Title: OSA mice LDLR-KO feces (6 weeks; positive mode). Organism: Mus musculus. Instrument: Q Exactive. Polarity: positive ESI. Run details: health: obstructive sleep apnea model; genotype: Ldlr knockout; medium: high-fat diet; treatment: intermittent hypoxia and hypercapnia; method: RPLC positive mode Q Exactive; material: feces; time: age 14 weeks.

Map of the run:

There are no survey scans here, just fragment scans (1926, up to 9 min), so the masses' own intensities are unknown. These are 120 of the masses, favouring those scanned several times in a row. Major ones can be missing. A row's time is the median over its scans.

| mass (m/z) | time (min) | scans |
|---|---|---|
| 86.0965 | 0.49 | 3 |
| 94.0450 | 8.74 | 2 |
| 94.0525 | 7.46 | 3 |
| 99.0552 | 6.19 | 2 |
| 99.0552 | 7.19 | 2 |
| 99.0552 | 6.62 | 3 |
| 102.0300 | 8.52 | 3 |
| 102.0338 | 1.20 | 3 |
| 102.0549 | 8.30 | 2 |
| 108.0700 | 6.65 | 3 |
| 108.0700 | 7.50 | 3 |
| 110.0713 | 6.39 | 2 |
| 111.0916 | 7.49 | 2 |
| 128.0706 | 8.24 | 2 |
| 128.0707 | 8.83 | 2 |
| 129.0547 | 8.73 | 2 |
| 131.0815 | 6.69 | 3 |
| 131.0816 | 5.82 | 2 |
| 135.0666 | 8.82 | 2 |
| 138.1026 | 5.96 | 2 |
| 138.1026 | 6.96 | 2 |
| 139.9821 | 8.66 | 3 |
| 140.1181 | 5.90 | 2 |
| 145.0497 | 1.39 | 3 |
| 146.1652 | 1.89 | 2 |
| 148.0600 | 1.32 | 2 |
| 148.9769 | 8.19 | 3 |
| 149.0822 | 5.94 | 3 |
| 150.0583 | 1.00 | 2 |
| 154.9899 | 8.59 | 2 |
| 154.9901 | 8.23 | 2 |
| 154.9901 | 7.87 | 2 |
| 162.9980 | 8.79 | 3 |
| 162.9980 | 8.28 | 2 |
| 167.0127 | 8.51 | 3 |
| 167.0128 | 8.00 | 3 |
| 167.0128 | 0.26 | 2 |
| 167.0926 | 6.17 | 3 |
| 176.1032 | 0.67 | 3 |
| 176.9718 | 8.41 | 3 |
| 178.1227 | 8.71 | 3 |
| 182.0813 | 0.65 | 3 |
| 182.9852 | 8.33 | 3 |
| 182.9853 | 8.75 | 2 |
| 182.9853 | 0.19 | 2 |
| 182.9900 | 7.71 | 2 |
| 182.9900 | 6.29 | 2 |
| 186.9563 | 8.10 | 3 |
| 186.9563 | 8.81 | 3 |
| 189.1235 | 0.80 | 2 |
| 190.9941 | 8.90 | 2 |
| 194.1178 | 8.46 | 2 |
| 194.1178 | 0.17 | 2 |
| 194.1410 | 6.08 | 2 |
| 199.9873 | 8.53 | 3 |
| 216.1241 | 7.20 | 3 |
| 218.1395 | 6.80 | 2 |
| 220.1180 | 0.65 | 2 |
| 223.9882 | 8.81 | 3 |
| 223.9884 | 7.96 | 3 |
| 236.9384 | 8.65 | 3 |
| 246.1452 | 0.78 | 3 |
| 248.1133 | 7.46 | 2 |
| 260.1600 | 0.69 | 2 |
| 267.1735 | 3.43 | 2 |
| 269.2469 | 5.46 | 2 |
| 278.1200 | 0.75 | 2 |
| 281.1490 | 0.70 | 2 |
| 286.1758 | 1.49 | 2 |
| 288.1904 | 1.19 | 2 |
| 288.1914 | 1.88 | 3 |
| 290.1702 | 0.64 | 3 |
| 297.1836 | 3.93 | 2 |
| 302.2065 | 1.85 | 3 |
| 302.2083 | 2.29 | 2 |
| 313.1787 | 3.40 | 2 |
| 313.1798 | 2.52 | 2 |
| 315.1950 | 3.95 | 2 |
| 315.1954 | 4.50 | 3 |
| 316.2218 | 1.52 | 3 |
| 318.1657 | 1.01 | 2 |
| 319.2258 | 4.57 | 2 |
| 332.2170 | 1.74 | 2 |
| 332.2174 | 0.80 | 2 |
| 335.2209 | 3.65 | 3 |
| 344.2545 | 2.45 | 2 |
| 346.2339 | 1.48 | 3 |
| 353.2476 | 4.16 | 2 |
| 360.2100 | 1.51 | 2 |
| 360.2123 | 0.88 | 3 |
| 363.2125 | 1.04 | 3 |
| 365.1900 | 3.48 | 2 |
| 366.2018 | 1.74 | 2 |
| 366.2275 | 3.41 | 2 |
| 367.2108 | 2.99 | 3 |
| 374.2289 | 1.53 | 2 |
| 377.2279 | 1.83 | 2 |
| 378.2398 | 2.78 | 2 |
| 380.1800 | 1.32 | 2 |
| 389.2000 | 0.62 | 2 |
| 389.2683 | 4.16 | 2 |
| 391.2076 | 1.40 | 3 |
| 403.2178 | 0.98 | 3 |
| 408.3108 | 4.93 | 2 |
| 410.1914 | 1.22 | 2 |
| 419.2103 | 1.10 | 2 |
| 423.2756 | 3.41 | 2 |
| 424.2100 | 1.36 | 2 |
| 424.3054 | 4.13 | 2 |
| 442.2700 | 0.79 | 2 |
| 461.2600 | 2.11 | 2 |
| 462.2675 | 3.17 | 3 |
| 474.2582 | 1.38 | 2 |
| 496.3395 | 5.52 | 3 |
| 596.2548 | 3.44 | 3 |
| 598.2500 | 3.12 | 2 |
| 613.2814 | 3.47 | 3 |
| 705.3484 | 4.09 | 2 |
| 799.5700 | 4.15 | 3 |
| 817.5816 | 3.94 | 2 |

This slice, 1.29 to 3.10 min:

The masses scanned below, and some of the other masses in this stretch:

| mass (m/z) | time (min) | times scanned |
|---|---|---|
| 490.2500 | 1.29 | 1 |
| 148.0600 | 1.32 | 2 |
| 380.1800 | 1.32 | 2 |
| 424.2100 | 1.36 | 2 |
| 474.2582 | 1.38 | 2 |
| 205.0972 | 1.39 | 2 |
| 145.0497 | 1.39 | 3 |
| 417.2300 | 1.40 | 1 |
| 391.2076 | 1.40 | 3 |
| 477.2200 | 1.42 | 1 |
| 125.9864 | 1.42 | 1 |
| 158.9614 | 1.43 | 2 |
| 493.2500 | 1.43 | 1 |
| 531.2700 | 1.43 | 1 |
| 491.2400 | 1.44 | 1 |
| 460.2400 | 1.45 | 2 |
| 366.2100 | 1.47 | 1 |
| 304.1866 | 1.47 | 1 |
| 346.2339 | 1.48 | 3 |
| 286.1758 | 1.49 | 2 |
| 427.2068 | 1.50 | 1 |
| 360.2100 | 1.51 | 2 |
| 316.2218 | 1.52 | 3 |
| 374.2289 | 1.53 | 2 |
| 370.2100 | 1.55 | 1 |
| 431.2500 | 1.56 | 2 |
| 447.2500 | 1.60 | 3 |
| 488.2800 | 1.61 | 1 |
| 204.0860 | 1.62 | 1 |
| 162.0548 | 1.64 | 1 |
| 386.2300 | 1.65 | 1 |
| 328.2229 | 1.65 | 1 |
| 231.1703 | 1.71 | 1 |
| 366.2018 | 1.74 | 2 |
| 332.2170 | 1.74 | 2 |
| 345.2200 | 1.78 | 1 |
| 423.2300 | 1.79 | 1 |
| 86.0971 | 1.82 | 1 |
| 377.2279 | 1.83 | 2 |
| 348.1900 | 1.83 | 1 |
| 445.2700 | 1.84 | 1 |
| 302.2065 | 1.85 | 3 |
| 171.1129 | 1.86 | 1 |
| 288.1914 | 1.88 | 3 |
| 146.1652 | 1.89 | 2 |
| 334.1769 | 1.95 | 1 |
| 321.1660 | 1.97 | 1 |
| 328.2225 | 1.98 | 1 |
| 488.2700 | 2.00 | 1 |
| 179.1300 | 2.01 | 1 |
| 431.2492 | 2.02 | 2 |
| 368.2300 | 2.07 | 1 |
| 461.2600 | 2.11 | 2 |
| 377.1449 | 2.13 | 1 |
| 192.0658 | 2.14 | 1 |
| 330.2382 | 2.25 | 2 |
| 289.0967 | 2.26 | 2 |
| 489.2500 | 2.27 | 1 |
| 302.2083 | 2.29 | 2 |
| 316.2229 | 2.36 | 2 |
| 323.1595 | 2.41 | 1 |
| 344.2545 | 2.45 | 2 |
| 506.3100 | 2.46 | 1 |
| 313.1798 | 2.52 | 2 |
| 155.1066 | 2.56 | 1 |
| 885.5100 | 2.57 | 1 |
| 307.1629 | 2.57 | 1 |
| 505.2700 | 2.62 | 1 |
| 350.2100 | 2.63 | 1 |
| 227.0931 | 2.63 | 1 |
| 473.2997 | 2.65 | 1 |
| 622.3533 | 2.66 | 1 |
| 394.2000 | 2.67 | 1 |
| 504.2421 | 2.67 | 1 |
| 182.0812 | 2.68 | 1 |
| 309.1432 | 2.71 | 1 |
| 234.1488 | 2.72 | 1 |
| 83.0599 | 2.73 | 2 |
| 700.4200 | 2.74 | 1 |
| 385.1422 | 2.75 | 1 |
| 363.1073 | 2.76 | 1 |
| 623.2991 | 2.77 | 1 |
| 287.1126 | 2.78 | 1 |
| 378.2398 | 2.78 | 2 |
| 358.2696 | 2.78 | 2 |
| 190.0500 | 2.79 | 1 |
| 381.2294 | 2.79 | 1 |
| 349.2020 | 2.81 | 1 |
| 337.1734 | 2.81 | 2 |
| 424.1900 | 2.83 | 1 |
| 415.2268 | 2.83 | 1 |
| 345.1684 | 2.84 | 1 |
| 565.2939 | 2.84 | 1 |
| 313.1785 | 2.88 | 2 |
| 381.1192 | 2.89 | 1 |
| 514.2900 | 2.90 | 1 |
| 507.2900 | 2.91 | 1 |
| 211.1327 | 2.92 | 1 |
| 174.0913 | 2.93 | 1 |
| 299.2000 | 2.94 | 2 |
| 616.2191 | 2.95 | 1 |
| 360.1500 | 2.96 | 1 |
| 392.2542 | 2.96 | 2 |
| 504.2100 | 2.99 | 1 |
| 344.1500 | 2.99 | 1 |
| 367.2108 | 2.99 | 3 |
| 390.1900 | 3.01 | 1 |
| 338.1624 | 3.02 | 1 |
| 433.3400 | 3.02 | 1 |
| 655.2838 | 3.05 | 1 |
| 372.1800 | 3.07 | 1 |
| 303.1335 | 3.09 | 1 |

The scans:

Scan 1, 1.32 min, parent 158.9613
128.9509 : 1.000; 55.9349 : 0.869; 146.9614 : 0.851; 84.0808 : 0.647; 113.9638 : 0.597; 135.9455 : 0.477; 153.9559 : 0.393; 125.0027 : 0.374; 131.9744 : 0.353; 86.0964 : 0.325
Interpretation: Reads as salt cluster ion. Confidence 0.96.

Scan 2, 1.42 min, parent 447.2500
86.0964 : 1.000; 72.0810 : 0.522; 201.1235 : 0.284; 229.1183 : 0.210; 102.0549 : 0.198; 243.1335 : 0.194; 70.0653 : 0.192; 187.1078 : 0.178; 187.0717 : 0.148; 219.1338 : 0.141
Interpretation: Fragments with one fitting formula: 102.0549 C4H8NO2+, 86.0964 C5H12N+, 72.0810 C4H10N+, 70.0653 C4H8N+. Formula: undetermined. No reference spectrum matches.

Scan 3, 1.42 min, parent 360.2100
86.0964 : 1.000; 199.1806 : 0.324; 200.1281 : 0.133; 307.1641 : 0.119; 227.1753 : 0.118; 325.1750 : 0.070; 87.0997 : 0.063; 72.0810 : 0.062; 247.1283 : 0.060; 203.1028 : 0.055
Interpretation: [M+H]+ of C16H29N3O6; a weak lead is Leu-Asp-Ile, CCC(C)C(NC(=O)C(CC(=O)O)NC(=O)C(N)CC(C)C)C(=O)O or something close to it. Confidence 0.51.
Peaks: m/z 325.1750 C16H25N2O5+ (loss of H2O + NH3); m/z 307.1641 C16H23N2O4+ (loss of 2 H2O + NH3); m/z 247.1283 C10H19N2O5+ (loss of C6H11NO); m/z 227.1753 C12H23N2O2+ (loss of C4H7NO4); m/z 203.1028 C8H15N2O4+ (loss of C8H15NO2); m/z 200.1281 C10H18NO3+ (loss of C6H12N2O3); m/z 199.1806 C11H23N2O+ (loss of C5H7NO5); m/z 86.0964 C5H12N+; m/z 72.0810 C4H10N+

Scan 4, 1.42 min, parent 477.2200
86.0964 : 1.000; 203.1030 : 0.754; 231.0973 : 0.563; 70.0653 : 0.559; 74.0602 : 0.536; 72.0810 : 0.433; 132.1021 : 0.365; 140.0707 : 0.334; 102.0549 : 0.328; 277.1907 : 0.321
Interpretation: Ion C19H33N4O10+, likely [M+H]+ of C19H32N4O10; structure open. A better scan would help confirm this. Confidence 0.74.
Peaks: m/z 277.1907 C16H25N2O2+; m/z 231.0973 C9H15N2O5+; m/z 203.1030 C8H15N2O4+; m/z 140.0707 C7H10NO2+; m/z 132.1021 C6H14NO2+; m/z 102.0549 C4H8NO2+; m/z 86.0964 C5H12N+; m/z 74.0602 C3H8NO+; m/z 72.0810 C4H10N+; m/z 70.0653 C4H8N+

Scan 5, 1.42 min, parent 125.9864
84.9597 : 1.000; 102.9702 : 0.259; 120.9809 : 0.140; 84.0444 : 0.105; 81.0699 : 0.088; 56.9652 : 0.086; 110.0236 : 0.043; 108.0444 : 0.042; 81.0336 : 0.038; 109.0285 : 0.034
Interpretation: Likely calcium adduct ion: CaC3H4NO2+. Confidence 0.65.

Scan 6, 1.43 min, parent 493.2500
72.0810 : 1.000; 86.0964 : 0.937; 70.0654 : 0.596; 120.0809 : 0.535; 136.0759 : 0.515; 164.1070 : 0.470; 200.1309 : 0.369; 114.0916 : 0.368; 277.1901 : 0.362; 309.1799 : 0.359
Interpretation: Fragments with one fitting formula: 120.0809 C8H10N+, 86.0964 C5H12N+, 72.0810 C4H10N+, 70.0654 C4H8N+. Formula: undetermined. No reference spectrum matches.

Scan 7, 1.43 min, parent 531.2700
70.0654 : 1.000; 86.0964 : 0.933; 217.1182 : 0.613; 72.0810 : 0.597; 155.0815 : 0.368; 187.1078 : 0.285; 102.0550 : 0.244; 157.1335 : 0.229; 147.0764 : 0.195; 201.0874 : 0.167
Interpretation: Fragments with one fitting formula: 102.0550 C4H8NO2+, 86.0964 C5H12N+, 72.0810 C4H10N+, 70.0654 C4H8N+. Formula: undetermined. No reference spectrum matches.

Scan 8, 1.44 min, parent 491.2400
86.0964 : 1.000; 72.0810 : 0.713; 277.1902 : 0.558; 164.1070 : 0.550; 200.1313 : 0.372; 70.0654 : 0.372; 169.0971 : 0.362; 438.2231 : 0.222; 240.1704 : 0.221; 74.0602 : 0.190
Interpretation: Fragments with one fitting formula: 86.0964 C5H12N+, 74.0602 C3H8NO+, 72.0810 C4H10N+, 70.0654 C4H8N+. Formula: undetermined. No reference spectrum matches.

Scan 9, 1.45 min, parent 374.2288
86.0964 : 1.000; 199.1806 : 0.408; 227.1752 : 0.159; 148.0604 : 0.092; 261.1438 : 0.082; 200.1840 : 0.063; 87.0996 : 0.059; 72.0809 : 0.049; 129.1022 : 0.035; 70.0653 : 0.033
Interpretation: [M+H]+ of C17H31N3O6; a weak lead is Ile-Ile-Glu, CCC(C)C(N)C(=O)NC(C(=O)NC(CCC(=O)O)C(=O)O)C(C)CC or something close to it. Confidence 0.51.
Peaks: m/z 261.1438 C11H21N2O5+ (loss of C6H11NO); m/z 227.1752 C12H23N2O2+ (loss of C5H9NO4); m/z 199.1806 C11H23N2O+ (loss of C6H9NO5); m/z 148.0604 C5H10NO4+; m/z 86.0964 C5H12N+; m/z 72.0809 C4H10N+
Possible structures for C17H31N3O6 [M+H]+ (probability): Ile-Ile-Glu, CCC(C)C(N)C(=O)NC(C(=O)NC(CCC(=O)O)C(=O)O)C(C)CC (16%); Leu-Leu-Glu, CC(C)CC(N)C(=O)NC(CC(C)C)C(=O)NC(CCC(=O)O)C(=O)O (10%); Ile-Leu-Glu, CCC(C)C(N)C(=O)NC(CC(C)C)C(=O)NC(CCC(=O)O)C(=O)O (7%); Leu-Ile-Glu, CCC(C)C(NC(=O)C(N)CC(C)C)C(=O)NC(CCC(=O)O)C(=O)O (5%); not listed (62%)

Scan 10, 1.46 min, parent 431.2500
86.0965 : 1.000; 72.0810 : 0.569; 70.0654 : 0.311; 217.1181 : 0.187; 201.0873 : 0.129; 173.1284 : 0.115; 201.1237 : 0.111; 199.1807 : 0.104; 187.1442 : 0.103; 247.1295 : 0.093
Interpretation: [M+H]+ of C19H34N4O7; a weak lead is CCC(C)C(N)C(=O)NC(C)C(=O)NC(C(=O)NC(CCC(=O)O)C(=O)O)C(C)C or something close to it. Confidence 0.51.
Peaks: m/z 247.1295 C10H19N2O5+ (loss of C9H16N2O2); m/z 217.1181 C9H17N2O4+; m/z 201.1237 C9H17N2O3+; m/z 201.0873 C8H13N2O4+; m/z 199.1807 C11H23N2O+; m/z 187.1442 C9H19N2O2+; m/z 173.1284 C8H17N2O2+; m/z 86.0965 C5H12N+; m/z 72.0810 C4H10N+; m/z 70.0654 C4H8N+

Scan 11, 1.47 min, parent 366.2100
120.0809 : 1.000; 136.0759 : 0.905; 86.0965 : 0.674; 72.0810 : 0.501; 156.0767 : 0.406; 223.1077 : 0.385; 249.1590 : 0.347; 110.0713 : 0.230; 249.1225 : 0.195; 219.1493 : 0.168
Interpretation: Fragments with one fitting formula: 120.0809 C8H10N+, 86.0965 C5H12N+, 72.0810 C4H10N+. Formula: undetermined. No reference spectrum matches.

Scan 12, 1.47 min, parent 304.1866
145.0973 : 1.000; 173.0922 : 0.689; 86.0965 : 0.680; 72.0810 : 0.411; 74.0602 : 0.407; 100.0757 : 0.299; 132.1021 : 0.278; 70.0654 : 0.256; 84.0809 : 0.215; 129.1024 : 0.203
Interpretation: Ion C13H26N3O5+, likely [M+H]+ of C13H25N3O5; structure open. Confidence 0.74.
Peaks: m/z 173.0922 C7H13N2O3+ (loss of C6H13NO2); m/z 145.0973 C6H13N2O2+ (loss of C7H13NO3); m/z 132.1021 C6H14NO2+ (loss of C7H12N2O3); m/z 129.1024 C6H13N2O+ (loss of C7H13NO4); m/z 100.0757 C5H10NO+; m/z 86.0965 C5H12N+; m/z 84.0809 C5H10N+; m/z 74.0602 C3H8NO+; m/z 72.0810 C4H10N+; m/z 70.0654 C4H8N+

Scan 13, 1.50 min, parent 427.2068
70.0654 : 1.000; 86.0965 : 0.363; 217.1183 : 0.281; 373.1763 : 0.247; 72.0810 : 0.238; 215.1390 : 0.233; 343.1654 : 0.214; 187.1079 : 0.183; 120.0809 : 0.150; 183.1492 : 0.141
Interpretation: Mass differences fit 3 H2O to 373.1763. Fragments with one fitting formula: 120.0809 C8H10N+, 86.0965 C5H12N+, 72.0810 C4H10N+, 70.0654 C4H8N+. Ranked ion formulas (unconfirmed): C20H31N2O8+ 0.17. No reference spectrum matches.

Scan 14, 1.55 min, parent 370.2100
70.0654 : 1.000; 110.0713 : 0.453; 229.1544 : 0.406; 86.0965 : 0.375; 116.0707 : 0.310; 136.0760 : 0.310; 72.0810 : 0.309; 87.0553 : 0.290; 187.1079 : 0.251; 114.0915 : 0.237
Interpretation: Fragments with one fitting formula: 116.0707 C5H10NO2+, 87.0553 C3H7N2O+, 86.0965 C5H12N+, 72.0810 C4H10N+, 70.0654 C4H8N+. Formula: undetermined. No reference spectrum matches.

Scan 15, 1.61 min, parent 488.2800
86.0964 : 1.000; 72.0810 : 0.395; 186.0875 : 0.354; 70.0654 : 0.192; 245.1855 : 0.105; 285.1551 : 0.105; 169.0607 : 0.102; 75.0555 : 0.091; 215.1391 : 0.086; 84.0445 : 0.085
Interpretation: Fragments with one fitting formula: 86.0964 C5H12N+, 84.0445 C4H6NO+, 75.0555 C2H7N2O+, 72.0810 C4H10N+, 70.0654 C4H8N+. Formula: undetermined. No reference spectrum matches.

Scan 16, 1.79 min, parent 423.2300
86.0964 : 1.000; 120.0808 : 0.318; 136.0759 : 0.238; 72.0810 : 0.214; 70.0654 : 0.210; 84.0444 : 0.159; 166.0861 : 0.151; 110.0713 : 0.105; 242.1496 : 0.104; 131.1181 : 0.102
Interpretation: Fragments with one fitting formula: 120.0808 C8H10N+, 86.0964 C5H12N+, 84.0444 C4H6NO+, 72.0810 C4H10N+, 70.0654 C4H8N+. Ranked ion formulas (unconfirmed): C22H35N2O4S+ 0.12. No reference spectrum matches.

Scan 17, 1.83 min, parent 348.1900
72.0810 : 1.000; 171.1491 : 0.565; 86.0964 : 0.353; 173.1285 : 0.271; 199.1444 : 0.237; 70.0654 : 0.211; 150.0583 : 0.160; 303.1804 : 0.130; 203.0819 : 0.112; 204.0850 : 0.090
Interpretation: Best ion formula, uncertain: C18H26N3O4+. Another ion of the same compound would help confirm this. Confidence 0.71.
Peaks: m/z 203.0819 C11H11N2O2+ (loss of C7H15NO2); m/z 199.1444 C10H19N2O2+ (loss of C8H7NO2); m/z 173.1285 C8H17N2O2+ (loss of C10H9NO2); m/z 171.1491 C9H19N2O+ (loss of C9H7NO3); m/z 86.0964 C5H12N+; m/z 72.0810 C4H10N+; m/z 70.0654 C4H8N+

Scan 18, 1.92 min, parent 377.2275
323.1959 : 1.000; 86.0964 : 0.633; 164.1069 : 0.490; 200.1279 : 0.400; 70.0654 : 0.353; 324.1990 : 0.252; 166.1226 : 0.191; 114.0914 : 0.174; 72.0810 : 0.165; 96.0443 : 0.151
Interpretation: Ion C17H33N2O7+, likely [M+H]+ of C17H32N2O7; structure open. Confidence 0.88.
Peaks: m/z 323.1959 C17H27N2O4+ (loss of 3 H2O); m/z 200.1279 C10H18NO3+ (loss of C7H15NO4); m/z 166.1226 C10H16NO+; m/z 164.1069 C10H14NO+; m/z 114.0914 C6H12NO+; m/z 96.0443 C5H6NO+; m/z 86.0964 C5H12N+; m/z 72.0810 C4H10N+; m/z 70.0654 C4H8N+

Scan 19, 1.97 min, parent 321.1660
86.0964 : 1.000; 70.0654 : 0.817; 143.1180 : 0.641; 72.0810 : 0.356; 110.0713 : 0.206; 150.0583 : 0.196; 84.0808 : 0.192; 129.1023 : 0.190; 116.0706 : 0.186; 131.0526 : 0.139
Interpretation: Fragments with one fitting formula: 116.0706 C5H10NO2+, 86.0964 C5H12N+, 84.0808 C5H10N+, 72.0810 C4H10N+, 70.0654 C4H8N+. Ranked ion formulas (unconfirmed): C13H25N2O7+ 0.22. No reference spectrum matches.

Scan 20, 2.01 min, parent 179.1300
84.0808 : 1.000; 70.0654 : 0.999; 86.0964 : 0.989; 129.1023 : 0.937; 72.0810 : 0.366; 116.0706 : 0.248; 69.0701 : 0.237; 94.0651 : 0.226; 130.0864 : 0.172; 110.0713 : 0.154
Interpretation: Best ion formula, uncertain: C9H15N4+. This spectrum alone may not be enough to confirm it. Confidence 0.57.
Peaks: m/z 110.0713 C5H8N3+ (loss of C4H7N); m/z 94.0651 C6H8N+ (loss of C3H7N3); m/z 86.0964 C5H12N+ (loss of C4H3N3); m/z 84.0808 C5H10N+ (loss of C4H5N3); m/z 72.0810 C4H10N+ (loss of C5H5N3); m/z 70.0654 C4H8N+ (loss of C5H7N3); m/z 69.0701 C5H9+ (loss of C4H6N4)

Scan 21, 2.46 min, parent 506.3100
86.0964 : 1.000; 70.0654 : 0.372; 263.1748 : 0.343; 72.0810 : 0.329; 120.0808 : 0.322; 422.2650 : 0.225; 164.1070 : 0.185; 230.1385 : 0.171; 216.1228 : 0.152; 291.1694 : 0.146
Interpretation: Best ion formula, uncertain: C23H44N3O9+. This spectrum alone may not be enough to confirm it. Confidence 0.55.
Peaks: m/z 422.2650 C22H36N3O5+; m/z 263.1748 C15H23N2O2+; m/z 230.1385 C11H20NO4+; m/z 216.1228 C10H18NO4+; m/z 164.1070 C10H14NO+; m/z 120.0808 C8H10N+; m/z 86.0964 C5H12N+; m/z 72.0810 C4H10N+; m/z 70.0654 C4H8N+

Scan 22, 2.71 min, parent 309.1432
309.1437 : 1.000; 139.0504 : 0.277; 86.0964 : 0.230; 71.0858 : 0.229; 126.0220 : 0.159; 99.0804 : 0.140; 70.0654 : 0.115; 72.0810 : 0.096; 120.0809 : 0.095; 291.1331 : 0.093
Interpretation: Mass differences fit H2O to 291.1331. Fragments with one fitting formula: 120.0809 C8H10N+, 86.0964 C5H12N+, 72.0810 C4H10N+, 71.0858 C5H11+, 70.0654 C4H8N+. Ranked ion formulas (unconfirmed): C15H21N2O5+ 0.49. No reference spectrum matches.

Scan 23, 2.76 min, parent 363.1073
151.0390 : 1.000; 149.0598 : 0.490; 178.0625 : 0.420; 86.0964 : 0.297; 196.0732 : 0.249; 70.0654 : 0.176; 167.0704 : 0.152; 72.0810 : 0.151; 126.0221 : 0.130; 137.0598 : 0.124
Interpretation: Fragments with one fitting formula: 86.0964 C5H12N+, 72.0810 C4H10N+, 70.0654 C4H8N+. Ranked ion formulas (unconfirmed): C19H15N4O4+ 0.10. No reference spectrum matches.

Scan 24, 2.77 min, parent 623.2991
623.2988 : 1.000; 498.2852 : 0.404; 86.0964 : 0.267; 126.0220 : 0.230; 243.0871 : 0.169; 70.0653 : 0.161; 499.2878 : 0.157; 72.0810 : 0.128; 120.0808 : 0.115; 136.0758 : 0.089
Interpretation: Fragments with one fitting formula: 120.0808 C8H10N+, 86.0964 C5H12N+, 72.0810 C4H10N+, 70.0653 C4H8N+. Ranked ion formulas (unconfirmed): C31H47N2O9S+ 0.09. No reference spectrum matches.

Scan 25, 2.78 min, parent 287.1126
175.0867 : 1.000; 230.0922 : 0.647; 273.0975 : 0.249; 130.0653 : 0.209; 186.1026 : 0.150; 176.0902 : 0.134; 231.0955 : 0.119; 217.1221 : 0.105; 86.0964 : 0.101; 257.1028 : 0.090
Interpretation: Best ion formula, uncertain: C14H15N4O3+. Confidence 0.88.
Peaks: m/z 273.0975 C13H13N4O3+ (loss of CH2); m/z 257.1028 C13H13N4O2+ (loss of CH2O); m/z 230.0922 C12H12N3O2+ (loss of C2H3NO); m/z 186.1026 C11H12N3+ (loss of C3H3NO3); m/z 175.0867 C10H11N2O+ (loss of C4H4N2O2); m/z 130.0653 C9H8N+ (loss of C5H7N3O3)

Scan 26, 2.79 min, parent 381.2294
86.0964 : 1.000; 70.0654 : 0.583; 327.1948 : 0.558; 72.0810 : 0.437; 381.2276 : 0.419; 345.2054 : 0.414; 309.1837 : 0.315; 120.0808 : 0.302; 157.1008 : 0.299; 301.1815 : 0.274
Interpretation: Fragments with one fitting formula: 157.1008 C12H13+, 120.0808 C8H10N+, 86.0964 C5H12N+, 72.0810 C4H10N+, 70.0654 C4H8N+. Formula: undetermined. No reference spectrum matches.

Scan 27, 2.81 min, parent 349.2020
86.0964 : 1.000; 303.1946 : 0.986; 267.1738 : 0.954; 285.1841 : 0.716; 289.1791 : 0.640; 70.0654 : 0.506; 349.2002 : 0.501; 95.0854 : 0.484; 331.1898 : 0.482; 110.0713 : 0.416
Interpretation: Fragments with one fitting formula: 95.0854 C7H11+, 86.0964 C5H12N+, 70.0654 C4H8N+. Formula: undetermined. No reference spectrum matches.

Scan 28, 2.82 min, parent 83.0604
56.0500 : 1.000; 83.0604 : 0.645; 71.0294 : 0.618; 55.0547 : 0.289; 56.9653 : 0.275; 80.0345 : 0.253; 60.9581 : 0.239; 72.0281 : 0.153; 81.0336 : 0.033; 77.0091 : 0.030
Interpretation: Ion formula C4H7N2+; adduct and structure open. A better scan would help confirm this.

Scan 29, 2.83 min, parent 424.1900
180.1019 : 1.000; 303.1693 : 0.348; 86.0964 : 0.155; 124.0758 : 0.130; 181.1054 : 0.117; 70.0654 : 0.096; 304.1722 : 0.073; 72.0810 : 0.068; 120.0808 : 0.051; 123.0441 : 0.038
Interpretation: Fragments with one fitting formula: 120.0808 C8H10N+, 86.0964 C5H12N+, 72.0810 C4H10N+, 70.0654 C4H8N+. Ranked ion formulas (unconfirmed): C20H30N3O5S+ 0.12. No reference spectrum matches.

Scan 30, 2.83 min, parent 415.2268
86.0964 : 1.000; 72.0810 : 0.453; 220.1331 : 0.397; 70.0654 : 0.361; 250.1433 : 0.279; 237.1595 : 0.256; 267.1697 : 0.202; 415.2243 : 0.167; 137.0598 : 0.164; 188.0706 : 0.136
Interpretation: Fragments with one fitting formula: 86.0964 C5H12N+, 72.0810 C4H10N+, 70.0654 C4H8N+. Formula: undetermined. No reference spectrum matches.

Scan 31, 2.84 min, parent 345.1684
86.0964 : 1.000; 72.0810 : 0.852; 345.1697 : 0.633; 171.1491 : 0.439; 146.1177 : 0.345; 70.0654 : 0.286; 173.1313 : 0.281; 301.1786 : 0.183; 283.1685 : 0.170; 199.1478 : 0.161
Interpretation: Mass differences fit CO2 to 301.1786. Fragments with one fitting formula: 86.0964 C5H12N+, 72.0810 C4H10N+, 70.0654 C4H8N+. Formula: undetermined. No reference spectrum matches.

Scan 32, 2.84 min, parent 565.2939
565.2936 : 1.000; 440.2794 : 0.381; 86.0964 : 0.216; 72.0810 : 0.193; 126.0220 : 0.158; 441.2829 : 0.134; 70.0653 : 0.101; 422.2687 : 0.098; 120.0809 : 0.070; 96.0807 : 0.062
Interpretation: Fragments with one fitting formula: 120.0809 C8H10N+, 96.0807 C6H10N+, 86.0964 C5H12N+, 72.0810 C4H10N+, 70.0653 C4H8N+. Ranked ion formulas (unconfirmed): C29H45N2O7S+ 0.48. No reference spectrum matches.

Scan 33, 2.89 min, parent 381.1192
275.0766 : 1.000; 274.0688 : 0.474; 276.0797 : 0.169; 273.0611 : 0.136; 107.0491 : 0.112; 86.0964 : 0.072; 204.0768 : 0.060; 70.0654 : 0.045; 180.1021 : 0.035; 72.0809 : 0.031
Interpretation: Best ion formula, uncertain: C19H17N4O5+. Confidence 0.66.
Peaks: m/z 275.0766 C12H11N4O4+ (loss of C7H6O); m/z 273.0611 C12H9N4O4+ (loss of C7H8O); m/z 204.0768 C10H10N3O2+ (loss of C9H7NO3); m/z 107.0491 C7H7O+; m/z 70.0654 C4H8N+

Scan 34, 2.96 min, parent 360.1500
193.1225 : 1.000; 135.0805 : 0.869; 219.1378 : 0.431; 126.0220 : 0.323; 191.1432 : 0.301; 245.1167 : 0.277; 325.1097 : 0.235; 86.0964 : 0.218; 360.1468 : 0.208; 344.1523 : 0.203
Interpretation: Fragments with one fitting formula: 86.0964 C5H12N+. Ranked ion formulas (unconfirmed): C16H26NO6S+ 0.08. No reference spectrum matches.

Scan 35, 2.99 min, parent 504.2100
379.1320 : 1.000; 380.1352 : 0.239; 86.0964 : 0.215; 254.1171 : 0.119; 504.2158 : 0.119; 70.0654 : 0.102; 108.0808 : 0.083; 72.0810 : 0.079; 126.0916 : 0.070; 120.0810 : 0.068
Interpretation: Fragments with one fitting formula: 120.0810 C8H10N+, 108.0808 C7H10N+, 86.0964 C5H12N+, 72.0810 C4H10N+, 70.0654 C4H8N+. Formula: undetermined. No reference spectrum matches.

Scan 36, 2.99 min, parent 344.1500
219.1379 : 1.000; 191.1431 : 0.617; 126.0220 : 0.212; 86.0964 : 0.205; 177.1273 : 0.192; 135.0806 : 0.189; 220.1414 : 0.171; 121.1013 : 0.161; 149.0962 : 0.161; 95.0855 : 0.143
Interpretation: Ion C16H26NO5S+, likely [M+H]+ of C16H25NO5S; structure open. Confidence 0.85.
Peaks: m/z 219.1379 C14H19O2+ (loss of C2H7NO3S); m/z 191.1431 C13H19O+ (loss of C3H7NO4S); m/z 177.1273 C12H17O+ (loss of C4H9NO4S); m/z 149.0962 C10H13O+ (loss of C6H13NO4S); m/z 135.0806 C9H11O+; m/z 126.0220 C2H8NO3S+; m/z 121.1013 C9H13+; m/z 95.0855 C7H11+; m/z 86.0964 C5H12N+

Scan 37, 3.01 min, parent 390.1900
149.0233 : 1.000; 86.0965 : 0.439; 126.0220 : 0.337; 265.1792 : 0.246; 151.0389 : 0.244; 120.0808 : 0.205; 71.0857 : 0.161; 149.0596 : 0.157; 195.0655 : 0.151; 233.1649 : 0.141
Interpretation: Fragments with one fitting formula: 120.0808 C8H10N+, 86.0965 C5H12N+, 71.0857 C5H11+. Formula: undetermined. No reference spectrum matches.

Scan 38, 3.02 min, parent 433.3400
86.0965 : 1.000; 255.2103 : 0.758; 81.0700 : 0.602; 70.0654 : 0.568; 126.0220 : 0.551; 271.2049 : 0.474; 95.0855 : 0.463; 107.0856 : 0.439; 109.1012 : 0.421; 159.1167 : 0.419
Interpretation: Ranked ion formulas (unconfirmed): C26H45N2O3+ 0.87. If right, neutral C26H44N2O3, [M+H]+. If C26H45N2O3+: fragment formulas: 271.2049 C19H27O+, 255.2103 C19H27+, 159.1167 C12H15+, 109.1012 C8H13+, 107.0856 C8H11+, 95.0855 C7H11+, 86.0965 C5H12N+, 81.0700 C6H9+, 70.0654 C4H8N+. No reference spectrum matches.

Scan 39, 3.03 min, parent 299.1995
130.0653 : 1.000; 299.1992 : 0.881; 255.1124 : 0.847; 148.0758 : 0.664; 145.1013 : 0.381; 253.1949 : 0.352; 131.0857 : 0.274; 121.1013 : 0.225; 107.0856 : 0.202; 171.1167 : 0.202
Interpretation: Mass differences fit CH2O2 to 253.1949. Fragments with one fitting formula: 171.1167 C13H15+, 145.1013 C11H13+, 131.0857 C10H11+, 121.1013 C9H13+, 107.0856 C8H11+. Formula: undetermined. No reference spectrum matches.

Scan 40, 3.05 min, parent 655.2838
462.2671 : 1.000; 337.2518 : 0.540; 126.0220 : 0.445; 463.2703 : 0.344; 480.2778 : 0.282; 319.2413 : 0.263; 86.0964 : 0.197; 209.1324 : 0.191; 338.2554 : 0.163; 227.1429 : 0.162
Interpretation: Fragments with one fitting formula: 86.0964 C5H12N+. Formula: undetermined. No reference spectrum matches.

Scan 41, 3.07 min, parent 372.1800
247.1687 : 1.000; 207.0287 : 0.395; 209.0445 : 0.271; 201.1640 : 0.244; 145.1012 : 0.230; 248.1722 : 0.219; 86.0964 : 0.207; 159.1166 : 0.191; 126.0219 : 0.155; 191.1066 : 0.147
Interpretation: Ranked ion formulas (unconfirmed): C21H26NO5+ 0.62. If C21H26NO5+: assigned ions: 247.1687 C16H23O2+, 209.0445 C10H9O5+, 207.0287 C10H7O5+, 201.1640 C15H21+, 191.1066 C12H15O2+, 159.1166 C12H15+, 145.1012 C11H13+, 86.0964 C5H12N+. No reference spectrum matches.

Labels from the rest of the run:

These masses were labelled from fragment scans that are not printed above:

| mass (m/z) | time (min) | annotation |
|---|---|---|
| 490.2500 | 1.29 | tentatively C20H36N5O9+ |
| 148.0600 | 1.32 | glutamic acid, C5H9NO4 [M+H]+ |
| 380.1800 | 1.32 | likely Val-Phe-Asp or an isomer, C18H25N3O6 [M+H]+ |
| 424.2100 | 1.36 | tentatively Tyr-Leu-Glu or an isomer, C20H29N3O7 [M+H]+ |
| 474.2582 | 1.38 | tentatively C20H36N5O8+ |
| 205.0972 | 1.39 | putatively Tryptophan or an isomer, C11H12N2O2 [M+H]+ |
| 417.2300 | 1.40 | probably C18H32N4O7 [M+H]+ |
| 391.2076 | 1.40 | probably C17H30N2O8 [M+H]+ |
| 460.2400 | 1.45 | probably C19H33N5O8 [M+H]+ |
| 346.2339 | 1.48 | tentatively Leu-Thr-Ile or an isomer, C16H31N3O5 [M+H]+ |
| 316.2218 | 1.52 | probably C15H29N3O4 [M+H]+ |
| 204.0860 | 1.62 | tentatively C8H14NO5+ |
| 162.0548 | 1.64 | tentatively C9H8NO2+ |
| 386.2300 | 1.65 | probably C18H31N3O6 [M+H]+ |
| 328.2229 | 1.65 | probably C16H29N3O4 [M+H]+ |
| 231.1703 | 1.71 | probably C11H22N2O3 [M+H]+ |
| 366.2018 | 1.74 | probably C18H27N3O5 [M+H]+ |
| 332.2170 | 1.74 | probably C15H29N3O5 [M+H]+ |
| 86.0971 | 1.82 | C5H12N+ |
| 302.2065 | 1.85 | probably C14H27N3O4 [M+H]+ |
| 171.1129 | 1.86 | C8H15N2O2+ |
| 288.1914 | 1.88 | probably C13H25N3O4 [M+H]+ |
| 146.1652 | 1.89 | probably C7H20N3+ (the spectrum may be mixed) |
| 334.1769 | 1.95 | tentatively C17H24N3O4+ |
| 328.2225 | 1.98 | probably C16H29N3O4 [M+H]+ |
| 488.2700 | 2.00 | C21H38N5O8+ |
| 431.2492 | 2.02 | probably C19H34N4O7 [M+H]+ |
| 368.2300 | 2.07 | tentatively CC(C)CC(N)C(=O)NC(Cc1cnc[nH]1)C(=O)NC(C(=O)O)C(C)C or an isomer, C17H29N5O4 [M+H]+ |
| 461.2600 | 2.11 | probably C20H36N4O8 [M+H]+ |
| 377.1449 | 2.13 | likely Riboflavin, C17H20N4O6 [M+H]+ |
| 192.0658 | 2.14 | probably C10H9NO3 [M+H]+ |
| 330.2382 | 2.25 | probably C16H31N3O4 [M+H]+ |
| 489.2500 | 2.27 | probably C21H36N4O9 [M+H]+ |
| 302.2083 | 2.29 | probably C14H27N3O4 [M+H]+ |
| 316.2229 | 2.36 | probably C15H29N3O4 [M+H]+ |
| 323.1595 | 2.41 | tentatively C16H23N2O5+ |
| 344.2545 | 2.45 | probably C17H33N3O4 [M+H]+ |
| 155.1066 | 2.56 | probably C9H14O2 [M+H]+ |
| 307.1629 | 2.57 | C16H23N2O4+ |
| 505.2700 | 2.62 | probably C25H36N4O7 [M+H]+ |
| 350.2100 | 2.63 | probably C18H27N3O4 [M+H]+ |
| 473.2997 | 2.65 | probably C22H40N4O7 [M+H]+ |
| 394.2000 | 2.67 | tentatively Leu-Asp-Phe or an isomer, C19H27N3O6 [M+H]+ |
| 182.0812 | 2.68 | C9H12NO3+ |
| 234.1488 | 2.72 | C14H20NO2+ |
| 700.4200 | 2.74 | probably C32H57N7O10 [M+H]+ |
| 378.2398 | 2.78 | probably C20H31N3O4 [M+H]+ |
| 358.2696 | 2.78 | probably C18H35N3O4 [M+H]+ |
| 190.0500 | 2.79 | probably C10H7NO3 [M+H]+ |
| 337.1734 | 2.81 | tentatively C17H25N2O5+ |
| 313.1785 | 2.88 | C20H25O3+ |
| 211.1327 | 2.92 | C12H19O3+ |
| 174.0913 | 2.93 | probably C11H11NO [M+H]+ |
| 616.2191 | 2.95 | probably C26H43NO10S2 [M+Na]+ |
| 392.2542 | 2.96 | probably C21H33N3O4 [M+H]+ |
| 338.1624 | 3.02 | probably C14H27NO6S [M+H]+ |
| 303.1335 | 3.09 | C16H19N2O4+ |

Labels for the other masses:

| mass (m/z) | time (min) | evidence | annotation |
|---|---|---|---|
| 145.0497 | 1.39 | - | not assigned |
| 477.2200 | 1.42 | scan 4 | probably C19H32N4O10 [M+H]+ |
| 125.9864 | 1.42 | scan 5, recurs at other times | probably a calcium adduct ion (perhaps background, or a peak's tail) |
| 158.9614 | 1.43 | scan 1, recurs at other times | probably a salt cluster ion (perhaps background, or a peak's tail) |
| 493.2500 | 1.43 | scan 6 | not assigned |
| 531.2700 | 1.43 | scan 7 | not assigned |
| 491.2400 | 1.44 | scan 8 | not assigned |
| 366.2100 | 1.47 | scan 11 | not assigned |
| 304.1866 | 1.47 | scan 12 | probably C13H25N3O5 [M+H]+ |
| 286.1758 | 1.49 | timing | probably [M+H-H2O]+ of the molecule that gives 304.1866 (C13H25N3O5) |
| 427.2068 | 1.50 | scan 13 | not assigned |
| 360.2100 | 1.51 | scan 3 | tentatively Leu-Asp-Ile or an isomer, C16H29N3O6 [M+H]+ |
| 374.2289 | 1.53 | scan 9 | tentatively Ile-Ile-Glu or an isomer, C17H31N3O6 [M+H]+ |
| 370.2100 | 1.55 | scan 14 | not assigned |
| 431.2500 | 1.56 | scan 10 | tentatively CCC(C)C(N)C(=O)NC(C)C(=O)NC(C(=O)NC(CCC(=O)O)C(=O)O)C(C)C or an isomer, C19H34N4O7 [M+H]+ |
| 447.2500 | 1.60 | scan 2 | not assigned |
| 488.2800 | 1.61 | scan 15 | not assigned |
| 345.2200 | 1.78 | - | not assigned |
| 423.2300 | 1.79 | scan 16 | not assigned |
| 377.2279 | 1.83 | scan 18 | probably C17H32N2O7 [M+H]+ |
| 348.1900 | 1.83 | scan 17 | tentatively C18H26N3O4+ |
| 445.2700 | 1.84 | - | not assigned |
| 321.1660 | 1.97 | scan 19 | not assigned |
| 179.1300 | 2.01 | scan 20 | tentatively C9H15N4+ |
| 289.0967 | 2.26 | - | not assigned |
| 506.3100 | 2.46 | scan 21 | tentatively C23H44N3O9+ |
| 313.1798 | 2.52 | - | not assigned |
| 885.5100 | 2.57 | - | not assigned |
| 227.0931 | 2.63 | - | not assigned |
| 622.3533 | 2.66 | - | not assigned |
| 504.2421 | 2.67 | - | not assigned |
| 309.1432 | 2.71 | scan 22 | not assigned |
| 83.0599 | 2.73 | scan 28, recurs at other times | probably C4H7N2+ (perhaps background, or a peak's tail) |
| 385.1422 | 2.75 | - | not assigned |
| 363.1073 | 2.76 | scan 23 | not assigned |
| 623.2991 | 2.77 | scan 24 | not assigned |
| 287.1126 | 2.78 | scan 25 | tentatively C14H15N4O3+ |
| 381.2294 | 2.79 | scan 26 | not assigned |
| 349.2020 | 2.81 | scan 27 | not assigned |
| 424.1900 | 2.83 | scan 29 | not assigned |
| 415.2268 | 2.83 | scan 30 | not assigned |
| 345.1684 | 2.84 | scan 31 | not assigned |
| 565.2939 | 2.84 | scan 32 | not assigned |
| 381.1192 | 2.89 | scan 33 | tentatively C19H17N4O5+ |
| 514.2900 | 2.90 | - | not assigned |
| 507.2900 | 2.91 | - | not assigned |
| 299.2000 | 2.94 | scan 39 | not assigned |
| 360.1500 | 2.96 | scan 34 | not assigned |
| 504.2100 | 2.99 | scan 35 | not assigned |
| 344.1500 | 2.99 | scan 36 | probably C16H25NO5S [M+H]+ |
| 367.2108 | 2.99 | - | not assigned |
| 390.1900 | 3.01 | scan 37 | not assigned |
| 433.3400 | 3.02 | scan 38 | not assigned |
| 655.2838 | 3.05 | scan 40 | not assigned |
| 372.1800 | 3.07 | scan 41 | not assigned |

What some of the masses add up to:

- At 1.47 min, 2 masses probably come from one molecule, C13H25N3O5: 304.1866 [M+H]+ and 286.1758 [M+H-H2O]+.